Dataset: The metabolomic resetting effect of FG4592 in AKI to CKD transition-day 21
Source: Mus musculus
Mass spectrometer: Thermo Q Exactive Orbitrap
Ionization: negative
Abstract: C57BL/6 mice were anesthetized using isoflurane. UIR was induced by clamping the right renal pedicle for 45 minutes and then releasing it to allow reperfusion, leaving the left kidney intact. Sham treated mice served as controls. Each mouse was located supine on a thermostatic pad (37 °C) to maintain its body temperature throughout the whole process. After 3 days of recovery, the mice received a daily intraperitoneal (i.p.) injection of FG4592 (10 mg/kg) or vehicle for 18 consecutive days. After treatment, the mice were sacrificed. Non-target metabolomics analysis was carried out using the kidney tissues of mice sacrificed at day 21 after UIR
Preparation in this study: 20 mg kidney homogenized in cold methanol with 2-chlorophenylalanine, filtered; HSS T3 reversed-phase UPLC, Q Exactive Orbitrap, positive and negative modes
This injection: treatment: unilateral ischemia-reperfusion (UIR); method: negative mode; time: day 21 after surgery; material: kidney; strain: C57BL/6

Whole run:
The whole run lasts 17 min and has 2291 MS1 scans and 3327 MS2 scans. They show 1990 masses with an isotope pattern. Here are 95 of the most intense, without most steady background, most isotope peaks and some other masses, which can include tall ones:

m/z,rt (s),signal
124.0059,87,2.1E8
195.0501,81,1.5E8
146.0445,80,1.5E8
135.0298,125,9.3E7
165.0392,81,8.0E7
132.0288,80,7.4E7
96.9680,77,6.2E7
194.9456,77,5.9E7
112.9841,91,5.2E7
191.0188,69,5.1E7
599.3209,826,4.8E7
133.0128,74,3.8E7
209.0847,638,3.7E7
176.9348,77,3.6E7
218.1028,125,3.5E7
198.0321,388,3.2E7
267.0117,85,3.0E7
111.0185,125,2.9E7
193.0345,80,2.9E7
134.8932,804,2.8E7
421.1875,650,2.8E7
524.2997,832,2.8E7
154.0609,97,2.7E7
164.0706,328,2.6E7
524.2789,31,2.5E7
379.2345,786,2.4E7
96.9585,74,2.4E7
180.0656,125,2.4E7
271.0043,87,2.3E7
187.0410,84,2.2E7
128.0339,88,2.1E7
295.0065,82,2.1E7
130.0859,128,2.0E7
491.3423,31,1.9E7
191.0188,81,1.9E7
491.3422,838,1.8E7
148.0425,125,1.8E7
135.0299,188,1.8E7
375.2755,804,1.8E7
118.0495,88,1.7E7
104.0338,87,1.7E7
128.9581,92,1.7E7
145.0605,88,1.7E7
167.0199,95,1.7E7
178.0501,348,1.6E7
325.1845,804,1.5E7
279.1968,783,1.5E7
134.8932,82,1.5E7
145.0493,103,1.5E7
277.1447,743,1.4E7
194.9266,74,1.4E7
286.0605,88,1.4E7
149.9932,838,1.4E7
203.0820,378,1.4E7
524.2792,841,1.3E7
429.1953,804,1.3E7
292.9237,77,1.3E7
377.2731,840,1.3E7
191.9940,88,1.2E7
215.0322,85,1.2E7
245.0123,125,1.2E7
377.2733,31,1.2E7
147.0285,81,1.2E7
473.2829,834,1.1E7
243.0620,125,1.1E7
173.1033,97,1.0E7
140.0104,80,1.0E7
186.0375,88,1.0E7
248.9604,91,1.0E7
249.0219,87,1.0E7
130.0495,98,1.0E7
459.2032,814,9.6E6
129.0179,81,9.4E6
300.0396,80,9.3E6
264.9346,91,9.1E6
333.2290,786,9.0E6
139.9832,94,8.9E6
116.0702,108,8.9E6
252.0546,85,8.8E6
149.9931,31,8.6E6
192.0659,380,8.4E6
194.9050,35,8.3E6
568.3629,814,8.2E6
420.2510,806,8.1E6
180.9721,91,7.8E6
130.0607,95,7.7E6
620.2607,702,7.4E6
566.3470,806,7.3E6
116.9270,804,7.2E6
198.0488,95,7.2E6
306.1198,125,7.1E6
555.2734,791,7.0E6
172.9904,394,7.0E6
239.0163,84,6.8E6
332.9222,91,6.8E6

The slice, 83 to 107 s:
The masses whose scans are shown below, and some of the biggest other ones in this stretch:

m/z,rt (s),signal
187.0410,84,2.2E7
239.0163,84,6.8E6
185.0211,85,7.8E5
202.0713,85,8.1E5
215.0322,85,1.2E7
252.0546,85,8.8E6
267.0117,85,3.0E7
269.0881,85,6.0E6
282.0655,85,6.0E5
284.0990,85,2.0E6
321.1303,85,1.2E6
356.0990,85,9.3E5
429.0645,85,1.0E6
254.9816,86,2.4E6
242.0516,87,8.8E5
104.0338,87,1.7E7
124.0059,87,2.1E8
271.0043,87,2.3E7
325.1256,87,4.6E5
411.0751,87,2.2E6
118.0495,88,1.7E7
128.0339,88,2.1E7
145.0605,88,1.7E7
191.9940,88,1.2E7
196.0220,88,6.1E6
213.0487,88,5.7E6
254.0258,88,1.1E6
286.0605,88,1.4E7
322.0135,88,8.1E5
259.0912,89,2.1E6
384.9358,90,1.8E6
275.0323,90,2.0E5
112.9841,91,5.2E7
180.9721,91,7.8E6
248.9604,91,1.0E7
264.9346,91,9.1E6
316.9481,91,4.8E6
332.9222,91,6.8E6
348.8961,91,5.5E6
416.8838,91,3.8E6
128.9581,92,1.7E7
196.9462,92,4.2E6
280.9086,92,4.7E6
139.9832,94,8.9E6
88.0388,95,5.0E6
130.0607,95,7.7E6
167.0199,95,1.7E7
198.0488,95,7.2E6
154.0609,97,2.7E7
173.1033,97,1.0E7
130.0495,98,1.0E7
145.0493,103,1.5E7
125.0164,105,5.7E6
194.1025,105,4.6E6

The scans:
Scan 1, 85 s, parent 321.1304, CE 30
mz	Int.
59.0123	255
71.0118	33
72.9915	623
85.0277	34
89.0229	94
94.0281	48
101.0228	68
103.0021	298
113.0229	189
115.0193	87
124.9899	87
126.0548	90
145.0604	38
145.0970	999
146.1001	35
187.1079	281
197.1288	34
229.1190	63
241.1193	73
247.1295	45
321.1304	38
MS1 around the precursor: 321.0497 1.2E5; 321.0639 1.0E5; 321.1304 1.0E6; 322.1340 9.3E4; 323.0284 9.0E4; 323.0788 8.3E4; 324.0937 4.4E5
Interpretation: Tentative formulas, best first: C12H21N2O8-, score 0.23. Mass differences fit C6H8O6 to 145.0970. By mass alone: 103.0021 C3H3O4-, 89.0229 C3H5O3-, 72.9915 C2HO3-, 59.0123 C2H3O2-.

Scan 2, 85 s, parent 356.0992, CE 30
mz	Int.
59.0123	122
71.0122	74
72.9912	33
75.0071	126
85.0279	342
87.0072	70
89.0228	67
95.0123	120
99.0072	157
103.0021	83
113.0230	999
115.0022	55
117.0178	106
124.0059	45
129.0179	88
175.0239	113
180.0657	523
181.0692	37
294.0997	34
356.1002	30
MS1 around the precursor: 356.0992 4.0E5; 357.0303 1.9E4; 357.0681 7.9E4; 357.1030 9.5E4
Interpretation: Likely formula C15H19NO9 ([M-H]-, ion C15H18NO9-). Likely class: Organooxygen compounds.
Assigned peaks: 59.0123: C2H3O2-; 71.0122: C3H3O2-; 75.0071: C2H3O3-; 85.0279: C4H5O2-; 87.0072: C3H3O3-; 89.0228: C3H5O3-; 95.0123: C5H3O2-; 99.0072: C4H3O3-; 103.0021: C3H3O4-; 113.0230: C5H5O3-; 115.0022: C4H3O4-; 117.0178: C4H5O4-; 129.0179: C5H5O4-; 175.0239: C6H7O6-; 180.0657: C9H10NO3-
Ranked candidates for C15H19NO9 [M-H]-: 2-methoxyacetaminophen glucuronide, COc1cc(OC2OC(C(=O)O)C(O)C(O)C2O)ccc1NC(C)=O (7%); COc1cc(NC(C)=O)ccc1OC1OC(C(=O)O)C(O)C(O)C1O (4%); none of these (89%)

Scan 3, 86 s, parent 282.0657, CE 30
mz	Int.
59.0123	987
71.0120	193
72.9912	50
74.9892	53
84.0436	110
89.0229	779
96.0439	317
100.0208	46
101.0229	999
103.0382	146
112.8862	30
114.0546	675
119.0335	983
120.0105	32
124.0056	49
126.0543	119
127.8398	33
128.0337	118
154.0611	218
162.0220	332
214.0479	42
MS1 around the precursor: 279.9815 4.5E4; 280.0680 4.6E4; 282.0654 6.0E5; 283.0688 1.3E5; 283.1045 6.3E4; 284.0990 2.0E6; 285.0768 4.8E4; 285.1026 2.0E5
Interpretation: By mass alone: 103.0382 C4H7O3-, 89.0229 C3H5O3-, 71.0120 C3H3O2-, 59.0123 C2H3O2-. Often a marker: 89.0229 (lactate); isomers are possible.

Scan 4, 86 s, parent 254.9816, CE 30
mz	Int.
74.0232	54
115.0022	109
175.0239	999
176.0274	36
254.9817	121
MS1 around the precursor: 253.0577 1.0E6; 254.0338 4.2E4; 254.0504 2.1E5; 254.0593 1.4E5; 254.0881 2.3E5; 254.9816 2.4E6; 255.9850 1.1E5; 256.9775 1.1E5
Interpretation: Likely formula C6H8O9S ([M-H]-, ion C6H7O9S-).
Assigned peaks: 115.0022: C4H3O4-; 175.0239: C6H7O6- (loss of SO3); 254.9817: C6H7O9S- precursor
Ranked candidates for C6H8O9S [M-H]-: ascorbic acid 2-sulfate, O=C1OC(C(O)CO)C(O)=C1OS(=O)(=O)O (26%); Ascorbic acid 3-sulfate, O=C1OC(C(O)CO)C(OS(=O)(=O)O)=C1O (8%); none of these (66%)

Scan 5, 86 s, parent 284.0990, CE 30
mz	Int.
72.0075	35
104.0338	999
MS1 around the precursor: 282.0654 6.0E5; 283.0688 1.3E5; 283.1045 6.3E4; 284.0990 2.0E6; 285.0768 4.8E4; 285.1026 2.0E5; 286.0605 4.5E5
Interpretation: Likely formula C9H19NO9 ([M-H]-, ion C9H18NO9-). Likely class: Carboxylic acids and derivatives.
Assigned peaks: 104.0338: C3H6NO3-
Ranked candidates: NC(CO)C(=O)OC(O)C(O)C(O)C(O)C(O)CO as [M-H]- (in silico) (16%); NC(CO)C(=O)OCC(O)C(O)C(O)CO as [M+HCOO]- (7%); none of these (77%)

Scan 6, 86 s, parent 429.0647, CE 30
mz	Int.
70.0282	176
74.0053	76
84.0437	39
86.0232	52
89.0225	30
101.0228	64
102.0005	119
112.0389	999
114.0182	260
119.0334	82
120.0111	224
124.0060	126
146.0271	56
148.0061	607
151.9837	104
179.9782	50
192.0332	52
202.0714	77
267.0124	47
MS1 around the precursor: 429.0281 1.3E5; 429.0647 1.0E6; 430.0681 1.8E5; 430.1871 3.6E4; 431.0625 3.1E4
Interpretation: By mass alone: 114.0182 C4H4NO3-, 86.0232 C3H4NO2-, 70.0282 C3H4NO-.

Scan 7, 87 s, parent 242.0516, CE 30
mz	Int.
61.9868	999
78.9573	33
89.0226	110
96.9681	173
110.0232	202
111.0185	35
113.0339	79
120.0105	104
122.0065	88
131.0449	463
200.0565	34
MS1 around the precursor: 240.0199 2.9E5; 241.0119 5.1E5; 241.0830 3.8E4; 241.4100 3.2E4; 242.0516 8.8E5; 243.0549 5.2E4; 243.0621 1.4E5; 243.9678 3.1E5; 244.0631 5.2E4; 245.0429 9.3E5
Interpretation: By mass alone: 89.0226 C3H5O3-.

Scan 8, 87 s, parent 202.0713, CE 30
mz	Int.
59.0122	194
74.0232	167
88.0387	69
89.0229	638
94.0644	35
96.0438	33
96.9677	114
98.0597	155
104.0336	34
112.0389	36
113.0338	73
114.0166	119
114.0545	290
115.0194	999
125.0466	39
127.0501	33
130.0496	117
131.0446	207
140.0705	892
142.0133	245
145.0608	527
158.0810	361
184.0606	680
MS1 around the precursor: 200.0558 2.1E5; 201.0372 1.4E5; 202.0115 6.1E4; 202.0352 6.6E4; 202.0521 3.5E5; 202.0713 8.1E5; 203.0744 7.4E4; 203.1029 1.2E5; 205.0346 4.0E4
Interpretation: Ion formula probably C8H12NO5-.
Assigned peaks: 59.0122: C2H3O2-; 74.0232: C2H4NO2-; 88.0387: C3H6NO2-; 89.0229: C3H5O3-; 98.0597: C5H8NO-; 114.0545: C5H8NO2- (loss of C3H4O3); 130.0496: C5H8NO3- (loss of C3H4O2); 140.0705: C7H10NO2- (loss of CH2O3); 142.0133: C5H4NO4- (loss of C3H8O); 158.0810: C7H12NO3- (loss of CO2); 184.0606: C8H10NO4- (loss of H2O)

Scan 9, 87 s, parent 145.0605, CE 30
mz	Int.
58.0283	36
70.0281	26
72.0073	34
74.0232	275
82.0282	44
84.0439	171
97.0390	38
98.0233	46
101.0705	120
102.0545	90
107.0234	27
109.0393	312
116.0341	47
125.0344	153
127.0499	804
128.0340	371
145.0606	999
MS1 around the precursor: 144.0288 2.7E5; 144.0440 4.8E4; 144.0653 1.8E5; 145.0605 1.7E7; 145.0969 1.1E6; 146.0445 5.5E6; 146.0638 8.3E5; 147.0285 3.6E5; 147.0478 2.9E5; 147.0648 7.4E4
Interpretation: Level 2: Glutamine | C5H10N2O3 | [M-H]- | NC(=O)CCC(N)C(=O)O Alternative with the same formula: Ala-gly (CC(N)C(=O)NCC(=O)O). (Organic acids and derivatives / Carboxylic acids and derivatives).
Assigned peaks: 58.0283: C2H4NO- (loss of C3H5NO2); 70.0281: C3H4NO- (loss of C2H5NO2); 72.0073: C2H2NO2- (loss of C3H7NO); 74.0232: C2H4NO2- (loss of C3H5NO); 82.0282: C4H4NO- (loss of CH5NO2); 84.0439: C4H6NO- (loss of CH3NO2); 97.0390: C4H5N2O- (loss of CH4O2); 98.0233: C4H4NO2- (loss of CH5NO); 101.0705: C4H9N2O- (loss of CO2); 102.0545: C4H8NO2- (loss of HNCO); 109.0393: C5H5N2O- (loss of 2 H2O); 116.0341: C4H6NO3- (loss of CH3N); 127.0499: C5H7N2O2- (loss of H2O); 128.0340: C5H6NO3- (loss of NH3); 145.0606: C5H9N2O3- precursor

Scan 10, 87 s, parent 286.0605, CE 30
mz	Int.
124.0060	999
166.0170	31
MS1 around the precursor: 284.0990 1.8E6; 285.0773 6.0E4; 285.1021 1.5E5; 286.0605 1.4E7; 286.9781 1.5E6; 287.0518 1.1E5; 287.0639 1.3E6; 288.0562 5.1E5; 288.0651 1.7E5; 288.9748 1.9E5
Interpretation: Likely formula C8H17NO8S ([M-H]-, ion C8H16NO8S-).
Assigned peaks: 124.0060: C2H6NO3S-

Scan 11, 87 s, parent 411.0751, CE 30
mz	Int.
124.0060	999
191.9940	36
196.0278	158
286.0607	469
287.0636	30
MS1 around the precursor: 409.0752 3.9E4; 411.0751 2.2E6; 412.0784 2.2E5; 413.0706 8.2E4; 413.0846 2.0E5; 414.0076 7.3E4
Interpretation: Tentative formulas, best first: C19H15N4O5S-, score 0.18.

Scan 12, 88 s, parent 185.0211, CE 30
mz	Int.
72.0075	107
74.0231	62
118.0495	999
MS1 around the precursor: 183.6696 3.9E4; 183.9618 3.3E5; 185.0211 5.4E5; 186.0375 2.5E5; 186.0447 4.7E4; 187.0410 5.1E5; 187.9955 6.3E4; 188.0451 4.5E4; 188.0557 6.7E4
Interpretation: The ion is C4H10O6P-. A better scan would help confirm this.

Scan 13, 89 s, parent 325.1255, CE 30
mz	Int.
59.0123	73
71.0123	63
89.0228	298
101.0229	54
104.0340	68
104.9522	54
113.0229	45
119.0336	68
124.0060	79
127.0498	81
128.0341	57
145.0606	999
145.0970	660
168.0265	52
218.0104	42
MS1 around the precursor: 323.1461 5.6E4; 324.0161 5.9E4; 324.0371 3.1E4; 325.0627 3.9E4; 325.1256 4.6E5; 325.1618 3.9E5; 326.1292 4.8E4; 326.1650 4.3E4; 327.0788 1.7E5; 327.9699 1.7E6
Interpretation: Mass differences fit C6H12O6 to 145.0606. By mass alone: 104.0340 C3H6NO3-, 89.0228 C3H5O3-, 71.0123 C3H3O2-, 59.0123 C2H3O2-. Often a marker: 89.0228 (lactate); isomers are possible.

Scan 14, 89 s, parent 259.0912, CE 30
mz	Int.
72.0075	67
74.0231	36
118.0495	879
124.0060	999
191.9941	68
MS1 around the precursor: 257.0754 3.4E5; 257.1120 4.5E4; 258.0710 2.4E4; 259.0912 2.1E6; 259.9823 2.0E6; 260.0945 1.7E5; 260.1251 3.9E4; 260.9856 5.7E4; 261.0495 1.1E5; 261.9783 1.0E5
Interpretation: By mass alone: 118.0495 C4H8NO3-, 72.0075 C2H2NO2-.

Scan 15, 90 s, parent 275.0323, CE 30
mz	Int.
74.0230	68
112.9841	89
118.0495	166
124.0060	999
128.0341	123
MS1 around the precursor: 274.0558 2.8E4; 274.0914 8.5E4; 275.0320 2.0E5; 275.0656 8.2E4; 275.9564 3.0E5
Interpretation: Tentative formulas, best first: C10H9F2N2O3S-, score 0.66. If right, neutral C10H10F2N2O3S, [M-H]-. Assuming C10H9F2N2O3S-: fragments: 124.0060 C2H6NO3S-, 118.0495 C4H8NO3-, 112.9841 C5H2FS-, 74.0230 C2H4NO2-.

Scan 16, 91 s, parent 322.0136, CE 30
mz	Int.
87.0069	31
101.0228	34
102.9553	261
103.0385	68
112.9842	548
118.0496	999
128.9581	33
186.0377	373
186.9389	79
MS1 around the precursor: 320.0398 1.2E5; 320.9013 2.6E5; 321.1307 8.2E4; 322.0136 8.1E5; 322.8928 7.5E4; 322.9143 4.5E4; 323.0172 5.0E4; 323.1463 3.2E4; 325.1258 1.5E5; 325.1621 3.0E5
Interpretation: Tentative formulas, best first: C9H12N3O6S2-, score 0.11. By mass alone: 118.0496 C4H8NO3-, 103.0385 C4H7O3-.

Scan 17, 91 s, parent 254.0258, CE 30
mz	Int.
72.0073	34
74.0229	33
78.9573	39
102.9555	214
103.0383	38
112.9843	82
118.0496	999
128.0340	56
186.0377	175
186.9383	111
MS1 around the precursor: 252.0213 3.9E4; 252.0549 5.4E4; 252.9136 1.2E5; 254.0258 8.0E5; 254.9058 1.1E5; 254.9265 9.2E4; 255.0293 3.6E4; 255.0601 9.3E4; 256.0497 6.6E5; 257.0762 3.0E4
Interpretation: Tentative formulas, best first: C6H12N3O4S2-, score 0.21. By mass alone: 118.0496 C4H8NO3-.

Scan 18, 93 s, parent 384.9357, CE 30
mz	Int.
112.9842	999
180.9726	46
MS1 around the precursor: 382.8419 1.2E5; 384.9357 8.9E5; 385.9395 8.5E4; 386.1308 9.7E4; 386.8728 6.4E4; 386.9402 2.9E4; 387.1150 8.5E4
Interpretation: Reads as salt cluster ion (C6O6F9Na2-).

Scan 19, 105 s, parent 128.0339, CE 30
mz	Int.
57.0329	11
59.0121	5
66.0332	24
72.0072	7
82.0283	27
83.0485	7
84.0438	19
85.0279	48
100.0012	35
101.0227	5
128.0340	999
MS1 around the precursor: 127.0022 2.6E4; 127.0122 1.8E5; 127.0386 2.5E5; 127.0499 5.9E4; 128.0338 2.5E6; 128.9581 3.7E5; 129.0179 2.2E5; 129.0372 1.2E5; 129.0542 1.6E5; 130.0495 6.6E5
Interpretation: This mass peaks at the same time as that of scan 9, whose fragments include this mass, so it may be a piece broken off in the ion source. Without that clue: The ion is C5H6NO3-.
Assigned peaks: 57.0329: C3H5O- (loss of C2HNO2); 59.0121: C2H3O2- (loss of C3H3NO); 66.0332: C4H4N- (loss of CH2O3); 72.0072: C2H2NO2- (loss of C3H4O); 82.0283: C4H4NO- (loss of CH2O2); 84.0438: C4H6NO- (loss of CO2); 85.0279: C4H5O2- (loss of HNCO); 101.0227: C4H5O3- (loss of HCN); 128.0340: C5H6NO3- precursor

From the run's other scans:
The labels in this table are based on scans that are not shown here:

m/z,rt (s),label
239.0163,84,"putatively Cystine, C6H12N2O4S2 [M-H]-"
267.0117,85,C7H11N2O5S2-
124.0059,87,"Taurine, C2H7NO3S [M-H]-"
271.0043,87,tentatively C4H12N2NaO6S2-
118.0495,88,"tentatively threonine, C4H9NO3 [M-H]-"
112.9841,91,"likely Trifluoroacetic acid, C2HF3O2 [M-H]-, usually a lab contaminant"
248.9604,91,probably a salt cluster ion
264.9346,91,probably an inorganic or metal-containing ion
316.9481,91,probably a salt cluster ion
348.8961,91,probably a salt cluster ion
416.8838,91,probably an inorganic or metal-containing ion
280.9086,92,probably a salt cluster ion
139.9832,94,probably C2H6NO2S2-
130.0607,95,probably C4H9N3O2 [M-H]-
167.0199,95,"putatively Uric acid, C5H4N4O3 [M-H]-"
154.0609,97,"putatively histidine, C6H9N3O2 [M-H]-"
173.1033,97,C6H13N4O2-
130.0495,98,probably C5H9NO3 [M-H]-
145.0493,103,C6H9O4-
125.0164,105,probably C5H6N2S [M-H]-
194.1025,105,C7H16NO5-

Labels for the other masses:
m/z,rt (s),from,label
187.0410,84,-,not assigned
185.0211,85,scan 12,probably C4H10O6P-
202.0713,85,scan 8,tentatively C8H12NO5-
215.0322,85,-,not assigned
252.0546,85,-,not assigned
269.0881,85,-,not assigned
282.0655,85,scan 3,not assigned
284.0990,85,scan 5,probably C9H19NO9 [M-H]-
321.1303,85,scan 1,not assigned
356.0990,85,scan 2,probably C15H19NO9 [M-H]-
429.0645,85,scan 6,not assigned
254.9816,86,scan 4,probably C6H8O9S [M-H]-
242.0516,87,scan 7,not assigned
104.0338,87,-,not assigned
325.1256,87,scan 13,not assigned
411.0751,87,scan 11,not assigned
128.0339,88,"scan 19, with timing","C5H6NO3-, probably an in-source fragment of the molecule that gives 145.0605 (putatively Glutamine or an isomer)"
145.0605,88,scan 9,"putatively Glutamine or an isomer, C5H10N2O3 [M-H]-"
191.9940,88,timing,probably [M-H+HCOONa]- of the molecule that gives 124.0059 (Taurine)
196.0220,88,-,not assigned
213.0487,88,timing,probably [M-H+HCOONa]- of the molecule that gives 145.0605 (putatively Glutamine or an isomer)
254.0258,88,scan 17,not assigned
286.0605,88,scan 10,probably C8H17NO8S [M-H]-
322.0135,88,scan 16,not assigned
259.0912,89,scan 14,not assigned
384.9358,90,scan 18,probably a salt cluster ion
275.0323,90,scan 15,not assigned
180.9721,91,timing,"probably [M-H+HCOONa]- of the molecule that gives 112.9841 (likely Trifluoroacetic acid), usually a lab contaminant"
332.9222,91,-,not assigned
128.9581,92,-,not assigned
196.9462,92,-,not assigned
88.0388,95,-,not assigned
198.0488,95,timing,probably [M-H+HCOONa]- of the molecule that gives 130.0607 (C4H9N3O2)

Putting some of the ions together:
- At 87 s, 2 masses probably come from one molecule, Taurine (C2H7NO3S): 124.0059 [M-H]- and 191.9940 [M-H+HCOONa]-.
- At 88 s, 3 masses probably come from one molecule, putatively Glutamine or an isomer (C5H10N2O3): 145.0605 [M-H]-, 213.0487 [M-H+HCOONa]- and 128.0339 fragment.
- At 91 s, 2 masses probably come from one molecule, likely Trifluoroacetic acid (C2HF3O2), usually a lab contaminant: 112.9841 [M-H]- and 180.9721 [M-H+HCOONa]-.
- At 95 s, 2 masses probably come from one molecule, C4H9N3O2: 130.0607 [M-H]- and 198.0488 [M-H+HCOONa]-.